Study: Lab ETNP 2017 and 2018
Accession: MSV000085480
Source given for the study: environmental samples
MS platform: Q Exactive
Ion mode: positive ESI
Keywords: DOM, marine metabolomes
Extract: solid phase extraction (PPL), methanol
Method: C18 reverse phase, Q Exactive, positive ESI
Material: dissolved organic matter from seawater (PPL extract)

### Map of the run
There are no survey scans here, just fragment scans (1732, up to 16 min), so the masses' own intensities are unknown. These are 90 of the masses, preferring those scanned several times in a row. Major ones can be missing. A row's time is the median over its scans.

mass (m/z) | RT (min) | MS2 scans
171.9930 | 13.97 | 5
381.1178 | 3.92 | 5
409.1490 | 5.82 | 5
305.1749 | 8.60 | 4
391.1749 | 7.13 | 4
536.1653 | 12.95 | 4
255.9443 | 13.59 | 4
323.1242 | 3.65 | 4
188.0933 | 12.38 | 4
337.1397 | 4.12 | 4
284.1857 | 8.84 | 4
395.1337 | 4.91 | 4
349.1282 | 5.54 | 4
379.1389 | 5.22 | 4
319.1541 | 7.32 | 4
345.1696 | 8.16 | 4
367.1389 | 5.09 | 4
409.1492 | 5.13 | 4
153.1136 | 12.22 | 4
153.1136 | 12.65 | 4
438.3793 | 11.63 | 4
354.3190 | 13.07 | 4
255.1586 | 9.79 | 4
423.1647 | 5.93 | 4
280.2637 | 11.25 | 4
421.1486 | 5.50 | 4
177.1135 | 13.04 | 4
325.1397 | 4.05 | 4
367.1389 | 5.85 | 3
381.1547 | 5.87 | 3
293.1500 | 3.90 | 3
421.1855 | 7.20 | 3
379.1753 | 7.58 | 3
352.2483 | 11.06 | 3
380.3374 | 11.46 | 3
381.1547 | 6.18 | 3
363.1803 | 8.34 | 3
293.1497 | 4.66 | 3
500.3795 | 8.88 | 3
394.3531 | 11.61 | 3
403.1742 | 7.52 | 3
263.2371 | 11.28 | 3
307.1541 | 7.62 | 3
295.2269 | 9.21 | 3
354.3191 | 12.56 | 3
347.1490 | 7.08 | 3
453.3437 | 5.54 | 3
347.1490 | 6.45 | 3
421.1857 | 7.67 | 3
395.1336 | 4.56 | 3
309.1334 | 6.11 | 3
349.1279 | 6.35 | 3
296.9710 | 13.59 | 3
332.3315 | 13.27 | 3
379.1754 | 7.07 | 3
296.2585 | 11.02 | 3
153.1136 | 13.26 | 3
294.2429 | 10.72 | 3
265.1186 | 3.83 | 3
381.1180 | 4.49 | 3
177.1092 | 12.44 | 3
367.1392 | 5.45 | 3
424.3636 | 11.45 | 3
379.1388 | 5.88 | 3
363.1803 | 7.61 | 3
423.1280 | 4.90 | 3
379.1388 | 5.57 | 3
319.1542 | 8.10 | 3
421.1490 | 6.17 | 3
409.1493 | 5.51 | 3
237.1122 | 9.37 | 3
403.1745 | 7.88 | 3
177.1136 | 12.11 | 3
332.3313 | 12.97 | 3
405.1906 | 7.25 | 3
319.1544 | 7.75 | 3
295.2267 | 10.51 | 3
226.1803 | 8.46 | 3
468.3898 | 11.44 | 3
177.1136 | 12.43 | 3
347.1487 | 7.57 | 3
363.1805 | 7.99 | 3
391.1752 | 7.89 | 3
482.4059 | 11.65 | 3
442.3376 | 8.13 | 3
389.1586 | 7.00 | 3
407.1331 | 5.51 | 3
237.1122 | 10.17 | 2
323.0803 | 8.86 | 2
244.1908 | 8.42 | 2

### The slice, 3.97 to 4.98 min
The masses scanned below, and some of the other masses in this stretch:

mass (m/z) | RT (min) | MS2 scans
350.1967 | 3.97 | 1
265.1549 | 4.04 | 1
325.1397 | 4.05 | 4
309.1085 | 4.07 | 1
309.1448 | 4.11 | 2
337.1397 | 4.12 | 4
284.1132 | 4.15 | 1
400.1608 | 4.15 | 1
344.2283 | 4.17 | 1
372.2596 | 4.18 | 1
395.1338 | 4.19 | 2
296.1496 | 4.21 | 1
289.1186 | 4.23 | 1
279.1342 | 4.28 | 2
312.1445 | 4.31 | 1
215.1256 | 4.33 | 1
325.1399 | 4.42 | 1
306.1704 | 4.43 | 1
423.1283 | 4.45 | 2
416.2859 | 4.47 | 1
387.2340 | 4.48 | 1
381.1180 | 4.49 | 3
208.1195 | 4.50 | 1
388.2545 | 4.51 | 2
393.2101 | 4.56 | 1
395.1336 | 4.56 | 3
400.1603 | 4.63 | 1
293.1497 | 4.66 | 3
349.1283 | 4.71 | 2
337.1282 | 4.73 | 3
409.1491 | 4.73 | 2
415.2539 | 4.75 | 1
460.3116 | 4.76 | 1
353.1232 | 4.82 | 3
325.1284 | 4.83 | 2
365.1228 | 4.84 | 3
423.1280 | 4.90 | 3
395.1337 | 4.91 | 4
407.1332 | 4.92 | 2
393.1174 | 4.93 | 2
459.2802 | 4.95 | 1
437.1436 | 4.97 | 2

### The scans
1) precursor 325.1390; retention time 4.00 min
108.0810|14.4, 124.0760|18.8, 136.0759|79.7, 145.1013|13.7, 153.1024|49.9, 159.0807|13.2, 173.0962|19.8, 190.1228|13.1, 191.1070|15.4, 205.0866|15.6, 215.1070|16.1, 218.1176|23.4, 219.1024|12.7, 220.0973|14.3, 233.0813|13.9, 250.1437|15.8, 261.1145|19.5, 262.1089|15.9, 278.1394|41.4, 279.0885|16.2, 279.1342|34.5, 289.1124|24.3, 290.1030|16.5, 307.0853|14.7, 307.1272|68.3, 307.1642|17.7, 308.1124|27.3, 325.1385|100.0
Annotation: The ion is C15H21N2O6+.
Assigned peaks:
  325.1385 precursor
  308.1124 C15H18NO6+ (loss of NH3)
  290.1030 C15H16NO5+ (loss of H2O + NH3)
  279.1342 C14H19N2O4+ (loss of CH2O2)
  250.1437 C14H20NO3+ (loss of CHNO3)
  233.0813 C13H13O4+ (loss of C2H8N2O2)
  220.0973 C12H14NO3+ (loss of C3H7NO3)
  219.1024 C13H15O3+ (loss of C2H6N2O3)
  218.1176 C13H16NO2+ (loss of C2H5NO4)
  215.1070 C14H15O2+ (loss of CH6N2O4)
  205.0866 C12H13O3+ (loss of C3H8N2O3)
  191.1070 C12H15O2+ (loss of C3H6N2O4)
  190.1228 C12H16NO+ (loss of C3H5NO5)
  173.0962 C12H13O+ (loss of C3H8N2O5)
  159.0807 C11H11O+ (loss of C4H10N2O5)
  153.1024 C8H13N2O+ (loss of C7H8O5)
  145.1013 C11H13+ (loss of C4H8N2O6)
  136.0759 C8H10NO+ (loss of C7H11NO5)
  124.0760 C7H10NO+
  108.0810 C7H10N+

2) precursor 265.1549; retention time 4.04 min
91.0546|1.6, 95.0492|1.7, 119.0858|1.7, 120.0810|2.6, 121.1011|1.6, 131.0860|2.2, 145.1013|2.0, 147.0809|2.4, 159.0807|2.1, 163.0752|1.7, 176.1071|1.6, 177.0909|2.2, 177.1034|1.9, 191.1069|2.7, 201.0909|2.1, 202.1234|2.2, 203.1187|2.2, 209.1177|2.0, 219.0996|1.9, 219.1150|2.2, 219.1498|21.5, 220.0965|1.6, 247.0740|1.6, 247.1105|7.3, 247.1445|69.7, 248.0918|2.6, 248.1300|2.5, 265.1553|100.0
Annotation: The ion is C14H21N2O3+.
Assigned peaks:
  265.1553 precursor
  247.1445 C14H19N2O2+ (loss of H2O)
  219.1498 C13H19N2O+ (loss of CH2O2)

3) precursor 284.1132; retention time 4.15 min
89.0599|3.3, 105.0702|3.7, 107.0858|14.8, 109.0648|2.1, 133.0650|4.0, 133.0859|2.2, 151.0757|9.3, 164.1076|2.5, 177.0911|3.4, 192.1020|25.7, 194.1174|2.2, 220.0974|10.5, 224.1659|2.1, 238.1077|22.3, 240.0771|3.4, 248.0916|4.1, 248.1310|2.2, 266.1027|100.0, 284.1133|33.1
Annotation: Likely formula C13H17NO6 ([M+H]+, ion C13H18NO6+).
Assigned peaks:
  284.1133 precursor
  266.1027 C13H16NO5+ (loss of H2O)
  248.0916 C13H14NO4+ (loss of 2 H2O)
  238.1077 C12H16NO4+ (loss of CH2O2)
  220.0974 C12H14NO3+ (loss of CH2O2 + H2O)
  192.1020 C11H14NO2+ (loss of C2H4O4)
  151.0757 C9H11O2+ (loss of C4H7NO4)
  107.0858 C8H11+ (loss of C5H7NO6)

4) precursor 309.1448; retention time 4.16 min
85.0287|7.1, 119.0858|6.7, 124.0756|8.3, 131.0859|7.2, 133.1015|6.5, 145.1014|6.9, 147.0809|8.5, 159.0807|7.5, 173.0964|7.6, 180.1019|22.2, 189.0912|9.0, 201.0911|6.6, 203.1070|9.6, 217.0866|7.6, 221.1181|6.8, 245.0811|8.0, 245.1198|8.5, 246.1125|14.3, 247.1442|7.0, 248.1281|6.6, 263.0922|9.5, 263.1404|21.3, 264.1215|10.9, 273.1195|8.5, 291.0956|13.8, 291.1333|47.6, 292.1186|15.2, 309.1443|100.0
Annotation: The ion is C15H21N2O5+.
Assigned peaks:
  309.1443 precursor
  292.1186 C15H18NO5+ (loss of NH3)
  291.1333 C15H19N2O4+ (loss of H2O)
  263.0922 C14H15O5+ (loss of CH6N2)
  248.1281 C14H18NO3+ (loss of CH3NO2)
  247.1442 C14H19N2O2+ (loss of CH2O3)
  246.1125 C14H16NO3+ (loss of CH5NO2)
  245.0811 C14H13O4+
  221.1181 C13H17O3+ (loss of C2H4N2O2)
  217.0866 C13H13O3+ (loss of C2H8N2O2)
  203.1070 C13H15O2+ (loss of C2H6N2O3)
  201.0911 C13H13O2+ (loss of C2H8N2O3)
  189.0912 C12H13O2+ (loss of C3H8N2O3)
  180.1019 C10H14NO2+ (loss of C5H7NO3)
  173.0964 C12H13O+ (loss of C3H8N2O4)
  159.0807 C11H11O+ (loss of C4H10N2O4)
  147.0809 C10H11O+ (loss of C5H10N2O4)
  145.1014 C11H13+ (loss of C4H8N2O5)
  133.1015 C10H13+ (loss of C5H8N2O5)
  131.0859 C10H11+ (loss of C5H10N2O5)
  124.0756 C7H10NO+ (loss of C8H11NO4)
  119.0858 C9H11+ (loss of C6H10N2O5)
  85.0287 C4H5O2+

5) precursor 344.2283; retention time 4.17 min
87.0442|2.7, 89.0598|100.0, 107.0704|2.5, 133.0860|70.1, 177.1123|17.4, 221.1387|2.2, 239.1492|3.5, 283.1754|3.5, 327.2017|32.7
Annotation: heptaethylene glycol, OCCOCCOCCOCCOCCOCCOCCO; C14H30O8, [M+NH4]+. No standard was run.
Assigned peaks:
  327.2017 C14H31O8+ (loss of NH3)
  177.1123 C8H17O4+ (piece *CCOCCOCCOCCO)
  133.0860 C6H13O3+ (piece *CCOCCOCCO)
  89.0598 C4H9O2+ (piece *CCOCCO)
Structure candidates for C14H30O8 [M+NH4]+, most likely first:
  0.96 heptaethylene glycol, OCCOCCOCCOCCOCCOCCOCCO
  0.04 something else

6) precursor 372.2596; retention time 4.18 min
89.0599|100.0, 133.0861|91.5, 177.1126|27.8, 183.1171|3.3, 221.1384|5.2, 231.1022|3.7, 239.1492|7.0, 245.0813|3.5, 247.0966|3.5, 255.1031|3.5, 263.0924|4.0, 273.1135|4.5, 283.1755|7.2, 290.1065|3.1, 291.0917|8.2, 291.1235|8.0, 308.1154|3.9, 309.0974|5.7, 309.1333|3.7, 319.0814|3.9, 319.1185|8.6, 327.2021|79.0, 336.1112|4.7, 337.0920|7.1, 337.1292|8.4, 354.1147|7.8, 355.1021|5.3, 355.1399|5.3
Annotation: Likely formula C16H34O8 ([M+NH4]+, ion C16H38NO8+). Class: Organooxygen compounds.
Assigned peaks:
  327.2021 C14H31O8+ (loss of C2H7N)
  283.1755 C12H27O7+ (loss of C4H11NO)
  239.1492 C10H23O6+ (loss of C6H15NO2)
  177.1126 C8H17O4+
  133.0861 C6H13O3+
  89.0599 C4H9O2+
Structure candidates for C16H34O8 [M+NH4]+, most likely first:
  0.20 CCOCCOCCOCCOCCOCCOCCOCCO
  0.80 something else

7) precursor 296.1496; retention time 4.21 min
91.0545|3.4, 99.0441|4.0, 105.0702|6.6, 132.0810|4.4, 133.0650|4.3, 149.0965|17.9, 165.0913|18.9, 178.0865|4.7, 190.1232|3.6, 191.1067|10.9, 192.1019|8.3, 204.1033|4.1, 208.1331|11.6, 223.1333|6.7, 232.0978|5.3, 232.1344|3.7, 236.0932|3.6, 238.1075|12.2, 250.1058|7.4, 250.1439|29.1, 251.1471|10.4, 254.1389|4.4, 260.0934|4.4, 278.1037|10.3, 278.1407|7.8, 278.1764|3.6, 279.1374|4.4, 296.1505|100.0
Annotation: Likely formula C15H21NO5 ([M+H]+, ion C15H22NO5+).
Assigned peaks:
  296.1505 precursor
  254.1389 C13H20NO4+ (loss of C2H2O)
  250.1439 C14H20NO3+ (loss of CH2O2)
  238.1075 C12H16NO4+ (loss of C3H6O)
  232.1344 C14H18NO2+ (loss of CH2O2 + H2O)
  232.0978 C13H14NO3+
  223.1333 C13H19O3+ (loss of C2H3NO2)
  208.1331 C12H18NO2+ (loss of C3H4O3)
  192.1019 C11H14NO2+ (loss of C4H8O3)
  191.1067 C12H15O2+ (loss of C3H7NO3)
  190.1232 C12H16NO+ (loss of C3H6O4)
  178.0865 C10H12NO2+ (loss of C5H10O3)
  165.0913 C10H13O2+ (loss of C5H9NO3)
  149.0965 C10H13O+ (loss of C5H9NO4)
  133.0650 C9H9O+ (loss of C6H13NO4)
  132.0810 C9H10N+ (loss of C6H12O5)
  105.0702 C8H9+ (loss of C7H13NO5)
  99.0441 C5H7O2+ (loss of C10H15NO3)
  91.0545 C7H7+

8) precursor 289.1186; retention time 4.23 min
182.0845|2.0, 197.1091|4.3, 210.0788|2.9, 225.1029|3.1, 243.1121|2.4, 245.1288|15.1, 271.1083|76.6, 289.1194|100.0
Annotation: The ion is C15H17N2O4+.
Assigned peaks:
  289.1194 precursor
  271.1083 C15H15N2O3+ (loss of H2O)
  245.1288 C14H17N2O2+ (loss of CO2)

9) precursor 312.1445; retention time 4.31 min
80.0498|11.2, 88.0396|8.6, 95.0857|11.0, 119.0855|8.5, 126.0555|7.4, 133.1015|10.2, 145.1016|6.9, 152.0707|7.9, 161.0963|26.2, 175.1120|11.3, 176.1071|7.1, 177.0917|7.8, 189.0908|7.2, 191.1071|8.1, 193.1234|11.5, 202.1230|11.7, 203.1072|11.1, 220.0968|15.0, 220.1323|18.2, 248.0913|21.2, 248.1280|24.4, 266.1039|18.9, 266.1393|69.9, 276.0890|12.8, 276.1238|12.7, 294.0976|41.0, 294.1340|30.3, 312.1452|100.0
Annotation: Likely formula C15H21NO6 ([M+H]+, ion C15H22NO6+).
Assigned peaks:
  312.1452 precursor
  294.1340 C15H20NO5+ (loss of H2O)
  276.1238 C15H18NO4+ (loss of 2 H2O)
  266.1393 C14H20NO4+ (loss of CH2O2)
  248.1280 C14H18NO3+ (loss of CH2O2 + H2O)
  248.0913 C13H14NO4+
  220.0968 C12H14NO3+ (loss of C3H8O3)
  203.1072 C13H15O2+ (loss of C2H7NO4)
  202.1230 C13H16NO+ (loss of C2H6O5)
  193.1234 C12H17O2+ (loss of C3H5NO4)
  191.1071 C12H15O2+ (loss of C3H7NO4)
  189.0908 C12H13O2+ (loss of C3H9NO4)
  177.0917 C11H13O2+ (loss of C4H9NO4)
  176.1071 C11H14NO+ (loss of C4H8O5)
  175.1120 C12H15O+ (loss of C3H7NO5)
  161.0963 C11H13O+ (loss of C4H9NO5)
  152.0707 C8H10NO2+ (loss of C7H12O4)
  145.1016 C11H13+ (loss of C4H9NO6)
  133.1015 C10H13+ (loss of C5H9NO6)
  126.0555 C6H8NO2+ (loss of C9H14O4)
  119.0855 C9H11+ (loss of C6H11NO6)
  95.0857 C7H11+
  88.0396 C3H6NO2+
  80.0498 C5H6N+
Structure candidates for C15H21NO6 [M+H]+, most likely first:
  0.11 Domoic acid, CC(=CC=CC(C)C(=O)O)C1CNC(C(=O)O)C1CC(=O)O
  0.89 something else

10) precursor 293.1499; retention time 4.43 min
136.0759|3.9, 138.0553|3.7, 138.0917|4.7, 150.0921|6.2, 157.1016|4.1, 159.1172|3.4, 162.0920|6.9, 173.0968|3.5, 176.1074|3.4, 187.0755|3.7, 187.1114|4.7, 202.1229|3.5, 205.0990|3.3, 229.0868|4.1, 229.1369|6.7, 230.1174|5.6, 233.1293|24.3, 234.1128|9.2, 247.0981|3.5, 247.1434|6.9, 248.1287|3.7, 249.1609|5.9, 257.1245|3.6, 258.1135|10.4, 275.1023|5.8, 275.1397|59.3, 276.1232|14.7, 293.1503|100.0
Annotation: The ion is C15H21N2O4+.
Assigned peaks:
  293.1503 precursor
  276.1232 C15H18NO4+ (loss of NH3)
  275.1397 C15H19N2O3+ (loss of H2O)
  258.1135 C15H16NO3+ (loss of H2O + NH3)
  249.1609 C14H21N2O2+ (loss of CO2)
  248.1287 C14H18NO3+ (loss of CH3NO)
  247.1434 C14H19N2O2+ (loss of CH2O2)
  234.1128 C13H16NO3+ (loss of C2H5NO)
  233.1293 C13H17N2O2+ (loss of C2H4O2)
  230.1174 C14H16NO2+ (loss of CH5NO2)
  229.0868 C14H13O3+
  202.1229 C13H16NO+ (loss of C2H5NO3)
  187.1114 C13H15O+ (loss of C2H6N2O3)
  187.0755 C12H11O2+ (loss of C3H10N2O2)
  176.1074 C11H14NO+ (loss of C4H7NO3)
  173.0968 C12H13O+ (loss of C3H8N2O3)
  162.0920 C10H12NO+ (loss of C5H9NO3)
  159.1172 C12H15+ (loss of C3H6N2O4)
  157.1016 C12H13+ (loss of C3H8N2O4)
  150.0921 C9H12NO+ (loss of C6H9NO3)
  138.0917 C8H12NO+ (loss of C7H9NO3)
  138.0553 C7H8NO2+ (loss of C8H13NO2)
  136.0759 C8H10NO+ (loss of C7H11NO3)

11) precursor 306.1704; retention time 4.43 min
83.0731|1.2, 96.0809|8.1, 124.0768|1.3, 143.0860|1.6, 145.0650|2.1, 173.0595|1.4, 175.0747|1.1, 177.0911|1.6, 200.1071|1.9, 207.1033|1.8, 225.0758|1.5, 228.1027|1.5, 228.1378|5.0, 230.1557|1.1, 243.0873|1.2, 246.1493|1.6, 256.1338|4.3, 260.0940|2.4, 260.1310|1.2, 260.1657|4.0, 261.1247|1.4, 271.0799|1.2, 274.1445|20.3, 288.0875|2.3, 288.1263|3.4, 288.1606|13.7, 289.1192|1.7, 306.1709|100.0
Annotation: Likely formula C17H23NO4 ([M+H]+, ion C17H24NO4+).
Assigned peaks:
  306.1709 precursor
  288.1606 C17H22NO3+ (loss of H2O)
  274.1445 C16H20NO3+ (loss of CH4O)
  260.1657 C16H22NO2+ (loss of CH2O2)
  256.1338 C16H18NO2+
  246.1493 C15H20NO2+ (loss of C2H4O2)
  228.1378 C15H18NO+ (loss of C2H6O3)
  228.1027 C14H14NO2+
  200.1071 C13H14NO+ (loss of C4H10O3)
  177.0911 C11H13O2+ (loss of C6H11NO2)
  175.0747 C11H11O2+ (loss of C6H13NO2)
  173.0595 C11H9O2+ (loss of C6H15NO2)
  145.0650 C10H9O+ (loss of C7H15NO3)
  143.0860 C11H11+ (loss of C6H13NO4)
  124.0768 C7H10NO+ (loss of C10H14O3)
  96.0809 C6H10N+

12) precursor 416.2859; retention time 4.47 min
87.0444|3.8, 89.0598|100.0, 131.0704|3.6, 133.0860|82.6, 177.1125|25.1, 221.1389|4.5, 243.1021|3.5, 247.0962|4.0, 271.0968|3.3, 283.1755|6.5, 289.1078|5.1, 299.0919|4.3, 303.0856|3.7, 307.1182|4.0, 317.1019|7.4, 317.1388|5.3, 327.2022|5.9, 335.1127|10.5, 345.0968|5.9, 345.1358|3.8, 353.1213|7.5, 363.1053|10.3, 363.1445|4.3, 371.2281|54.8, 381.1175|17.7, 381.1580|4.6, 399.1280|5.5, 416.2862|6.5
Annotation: Likely formula C18H38O9 ([M+NH4]+, ion C18H42NO9+). Class: Organooxygen compounds.
Assigned peaks:
  416.2862 precursor
  371.2281 C16H35O9+ (loss of C2H7N)
  327.2022 C14H31O8+ (loss of C4H11NO)
  283.1755 C12H27O7+ (loss of C6H15NO2)
  221.1389 C10H21O5+
  177.1125 C8H17O4+
  133.0860 C6H13O3+
  89.0598 C4H9O2+

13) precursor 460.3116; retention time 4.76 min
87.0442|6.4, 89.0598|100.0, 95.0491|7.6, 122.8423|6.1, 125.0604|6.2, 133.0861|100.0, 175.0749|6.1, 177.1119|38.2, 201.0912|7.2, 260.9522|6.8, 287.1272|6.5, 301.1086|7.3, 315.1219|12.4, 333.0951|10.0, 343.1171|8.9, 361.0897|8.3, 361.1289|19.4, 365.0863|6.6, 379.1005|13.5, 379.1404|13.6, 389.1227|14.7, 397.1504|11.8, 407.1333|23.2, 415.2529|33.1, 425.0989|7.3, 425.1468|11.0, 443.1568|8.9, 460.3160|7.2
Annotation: Likely formula C20H42O10 ([M+NH4]+, ion C20H46NO10+). Class: Organooxygen compounds.
Assigned peaks:
  460.3160 precursor
  415.2529 C18H39O10+ (loss of C2H7N)
  201.0912 C13H13O2+
  177.1119 C8H17O4+
  175.0749 C11H11O2+
  133.0861 C6H13O3+
  125.0604 C7H9O2+
  95.0491 C6H7O+
  89.0598 C4H9O2+
  87.0442 C4H7O2+

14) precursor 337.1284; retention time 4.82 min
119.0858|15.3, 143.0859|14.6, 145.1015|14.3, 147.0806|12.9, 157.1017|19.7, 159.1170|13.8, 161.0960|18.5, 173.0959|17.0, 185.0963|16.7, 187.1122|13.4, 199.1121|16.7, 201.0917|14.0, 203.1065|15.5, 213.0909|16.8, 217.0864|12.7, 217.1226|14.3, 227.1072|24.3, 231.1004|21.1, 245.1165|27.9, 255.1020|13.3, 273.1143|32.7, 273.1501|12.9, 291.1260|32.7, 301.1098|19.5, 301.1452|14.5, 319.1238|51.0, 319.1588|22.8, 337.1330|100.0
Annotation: Mass differences fit C6H8O6 to 161.0960. Fragments with one fitting formula: 159.1170 C12H15+, 157.1017 C12H13+, 145.1015 C11H13+, 143.0859 C11H11+, 119.0858 C9H11+.

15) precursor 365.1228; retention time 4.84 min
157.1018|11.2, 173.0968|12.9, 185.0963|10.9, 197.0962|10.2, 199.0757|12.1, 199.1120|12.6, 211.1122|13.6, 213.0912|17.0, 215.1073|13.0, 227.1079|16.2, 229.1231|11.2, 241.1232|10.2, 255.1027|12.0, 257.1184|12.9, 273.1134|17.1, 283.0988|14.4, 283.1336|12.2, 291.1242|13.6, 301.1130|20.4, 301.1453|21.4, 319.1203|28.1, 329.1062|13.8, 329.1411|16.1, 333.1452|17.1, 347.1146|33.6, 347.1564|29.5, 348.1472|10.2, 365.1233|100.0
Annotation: Ion formula probably C18H21O8+.
Assigned peaks:
  365.1233 precursor
  257.1184 C16H17O3+ (loss of C2H4O5)
  255.1027 C16H15O3+ (loss of C2H6O5)
  241.1232 C16H17O2+ (loss of C2H4O6)
  229.1231 C15H17O2+ (loss of C3H4O6)
  227.1079 C15H15O2+ (loss of C3H6O6)
  215.1073 C14H15O2+ (loss of C4H6O6)
  213.0912 C14H13O2+ (loss of C4H8O6)
  211.1122 C15H15O+ (loss of C3H6O7)
  199.1120 C14H15O+ (loss of C4H6O7)
  199.0757 C13H11O2+ (loss of C5H10O6)
  197.0962 C14H13O+ (loss of C4H8O7)
  185.0963 C13H13O+ (loss of C5H8O7)
  173.0968 C12H13O+ (loss of C6H8O7)
  157.1018 C12H13+

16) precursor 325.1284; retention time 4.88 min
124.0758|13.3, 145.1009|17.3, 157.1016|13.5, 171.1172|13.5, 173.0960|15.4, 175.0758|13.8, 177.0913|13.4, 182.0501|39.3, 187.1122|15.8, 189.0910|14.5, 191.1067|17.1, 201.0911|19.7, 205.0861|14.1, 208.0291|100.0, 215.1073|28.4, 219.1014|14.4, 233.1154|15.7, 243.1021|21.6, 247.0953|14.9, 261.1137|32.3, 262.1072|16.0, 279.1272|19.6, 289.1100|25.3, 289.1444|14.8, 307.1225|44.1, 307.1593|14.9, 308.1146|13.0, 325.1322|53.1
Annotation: Fragments with one fitting formula: 157.1016 C12H13+, 145.1009 C11H13+, 124.0758 C7H10NO+.

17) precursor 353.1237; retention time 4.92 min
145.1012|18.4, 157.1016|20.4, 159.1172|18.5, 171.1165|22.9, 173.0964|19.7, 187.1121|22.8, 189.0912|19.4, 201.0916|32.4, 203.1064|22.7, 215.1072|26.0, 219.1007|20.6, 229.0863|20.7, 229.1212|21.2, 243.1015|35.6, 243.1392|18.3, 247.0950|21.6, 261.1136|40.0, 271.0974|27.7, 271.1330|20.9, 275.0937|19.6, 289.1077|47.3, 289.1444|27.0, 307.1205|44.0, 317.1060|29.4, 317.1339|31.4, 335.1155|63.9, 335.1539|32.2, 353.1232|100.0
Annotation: Likely formula C17H20O8 ([M+H]+, ion C17H21O8+).
Assigned peaks:
  353.1232 precursor
  289.1077 C16H17O5+ (loss of CH2O2 + H2O)
  271.0974 C16H15O4+
  243.1015 C15H15O3+ (loss of C2H6O5)
  229.0863 C14H13O3+ (loss of C3H8O5)
  215.1072 C14H15O2+ (loss of C3H6O6)
  203.1064 C13H15O2+ (loss of C4H6O6)
  201.0916 C13H13O2+ (loss of C4H8O6)
  189.0912 C12H13O2+ (loss of C5H8O6)
  187.1121 C13H15O+ (loss of C4H6O7)
  173.0964 C12H13O+ (loss of C5H8O7)
  171.1165 C13H15+ (loss of C4H6O8)
  159.1172 C12H15+ (loss of C5H6O8)
  157.1016 C12H13+ (loss of C5H8O8)
  145.1012 C11H13+

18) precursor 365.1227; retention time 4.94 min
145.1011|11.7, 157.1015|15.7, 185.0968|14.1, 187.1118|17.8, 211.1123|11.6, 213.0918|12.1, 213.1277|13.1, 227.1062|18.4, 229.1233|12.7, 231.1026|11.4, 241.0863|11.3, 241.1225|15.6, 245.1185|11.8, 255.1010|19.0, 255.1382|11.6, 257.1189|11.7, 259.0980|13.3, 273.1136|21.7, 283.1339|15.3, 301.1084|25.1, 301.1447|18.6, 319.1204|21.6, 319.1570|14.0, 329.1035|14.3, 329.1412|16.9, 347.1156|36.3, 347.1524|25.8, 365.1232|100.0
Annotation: Ion formula probably C18H21O8+.
Assigned peaks:
  365.1232 precursor
  329.1035 C18H17O6+ (loss of 2 H2O)
  301.1084 C17H17O5+ (loss of CH2O2 + H2O)
  255.1010 C16H15O3+ (loss of C2H6O5)
  241.1225 C16H17O2+ (loss of C2H4O6)
  241.0863 C15H13O3+ (loss of C3H8O5)
  231.1026 C14H15O3+ (loss of C4H6O5)
  229.1233 C15H17O2+ (loss of C3H4O6)
  227.1062 C15H15O2+ (loss of C3H6O6)
  213.1277 C15H17O+ (loss of C3H4O7)
  213.0918 C14H13O2+ (loss of C4H8O6)
  211.1123 C15H15O+ (loss of C3H6O7)
  187.1118 C13H15O+ (loss of C5H6O7)
  185.0968 C13H13O+ (loss of C5H8O7)
  157.1015 C12H13+
  145.1011 C11H13+

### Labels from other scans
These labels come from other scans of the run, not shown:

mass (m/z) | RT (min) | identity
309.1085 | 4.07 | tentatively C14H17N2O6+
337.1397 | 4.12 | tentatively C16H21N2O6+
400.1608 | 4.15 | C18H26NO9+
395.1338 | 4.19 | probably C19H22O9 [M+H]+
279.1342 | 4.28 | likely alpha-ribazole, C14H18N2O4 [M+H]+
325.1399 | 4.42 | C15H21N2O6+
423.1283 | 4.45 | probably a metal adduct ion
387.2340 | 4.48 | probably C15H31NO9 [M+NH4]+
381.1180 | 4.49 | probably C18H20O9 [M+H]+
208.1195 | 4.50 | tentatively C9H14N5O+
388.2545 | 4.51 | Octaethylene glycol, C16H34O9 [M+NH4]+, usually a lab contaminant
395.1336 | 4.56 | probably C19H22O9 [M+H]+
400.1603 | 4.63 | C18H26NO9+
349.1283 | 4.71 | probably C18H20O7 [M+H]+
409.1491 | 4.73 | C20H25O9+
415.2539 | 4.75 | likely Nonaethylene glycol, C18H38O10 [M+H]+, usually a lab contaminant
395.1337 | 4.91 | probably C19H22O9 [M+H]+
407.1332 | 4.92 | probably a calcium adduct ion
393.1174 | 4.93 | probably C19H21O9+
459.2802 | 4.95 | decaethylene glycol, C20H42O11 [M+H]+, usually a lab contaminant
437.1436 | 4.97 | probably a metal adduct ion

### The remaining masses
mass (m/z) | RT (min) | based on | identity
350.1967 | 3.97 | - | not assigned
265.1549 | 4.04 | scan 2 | C14H21N2O3+
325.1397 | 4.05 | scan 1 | C15H21N2O6+
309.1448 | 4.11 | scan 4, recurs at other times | C15H21N2O5+ (perhaps background, or a peak's tail)
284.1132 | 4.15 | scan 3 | probably C13H17NO6 [M+H]+
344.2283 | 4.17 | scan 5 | heptaethylene glycol, C14H30O8 [M+NH4]+, usually a lab contaminant
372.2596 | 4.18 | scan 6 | probably C16H34O8 [M+NH4]+, in a PEG-type series, so probably a contaminant
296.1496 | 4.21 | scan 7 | probably C15H21NO5 [M+H]+
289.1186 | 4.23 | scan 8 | C15H17N2O4+
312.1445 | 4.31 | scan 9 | probably C15H21NO6 [M+H]+
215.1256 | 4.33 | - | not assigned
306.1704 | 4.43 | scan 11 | probably C17H23NO4 [M+H]+
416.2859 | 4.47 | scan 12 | probably C18H38O9 [M+NH4]+, in a PEG-type series, so probably a contaminant
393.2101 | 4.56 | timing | probably [M+Na]+ of the molecule that gives 388.2545 (Octaethylene glycol), usually a lab contaminant
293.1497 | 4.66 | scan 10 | C15H21N2O4+
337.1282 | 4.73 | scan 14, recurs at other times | not assigned (perhaps background, or a peak's tail)
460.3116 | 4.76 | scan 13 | probably C20H42O10 [M+NH4]+, in a PEG-type series, so probably a contaminant
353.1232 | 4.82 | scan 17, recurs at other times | probably C17H20O8 [M+H]+ (perhaps background, or a peak's tail)
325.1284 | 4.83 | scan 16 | not assigned
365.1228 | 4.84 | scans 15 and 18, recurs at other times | tentatively C18H21O8+ (perhaps background, or a peak's tail)
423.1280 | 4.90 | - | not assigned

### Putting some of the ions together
- At 4.51 min, 2 masses probably come from one molecule, Octaethylene glycol (C16H34O9), usually a lab contaminant: 388.2545 [M+NH4]+ and 393.2101 [M+Na]+.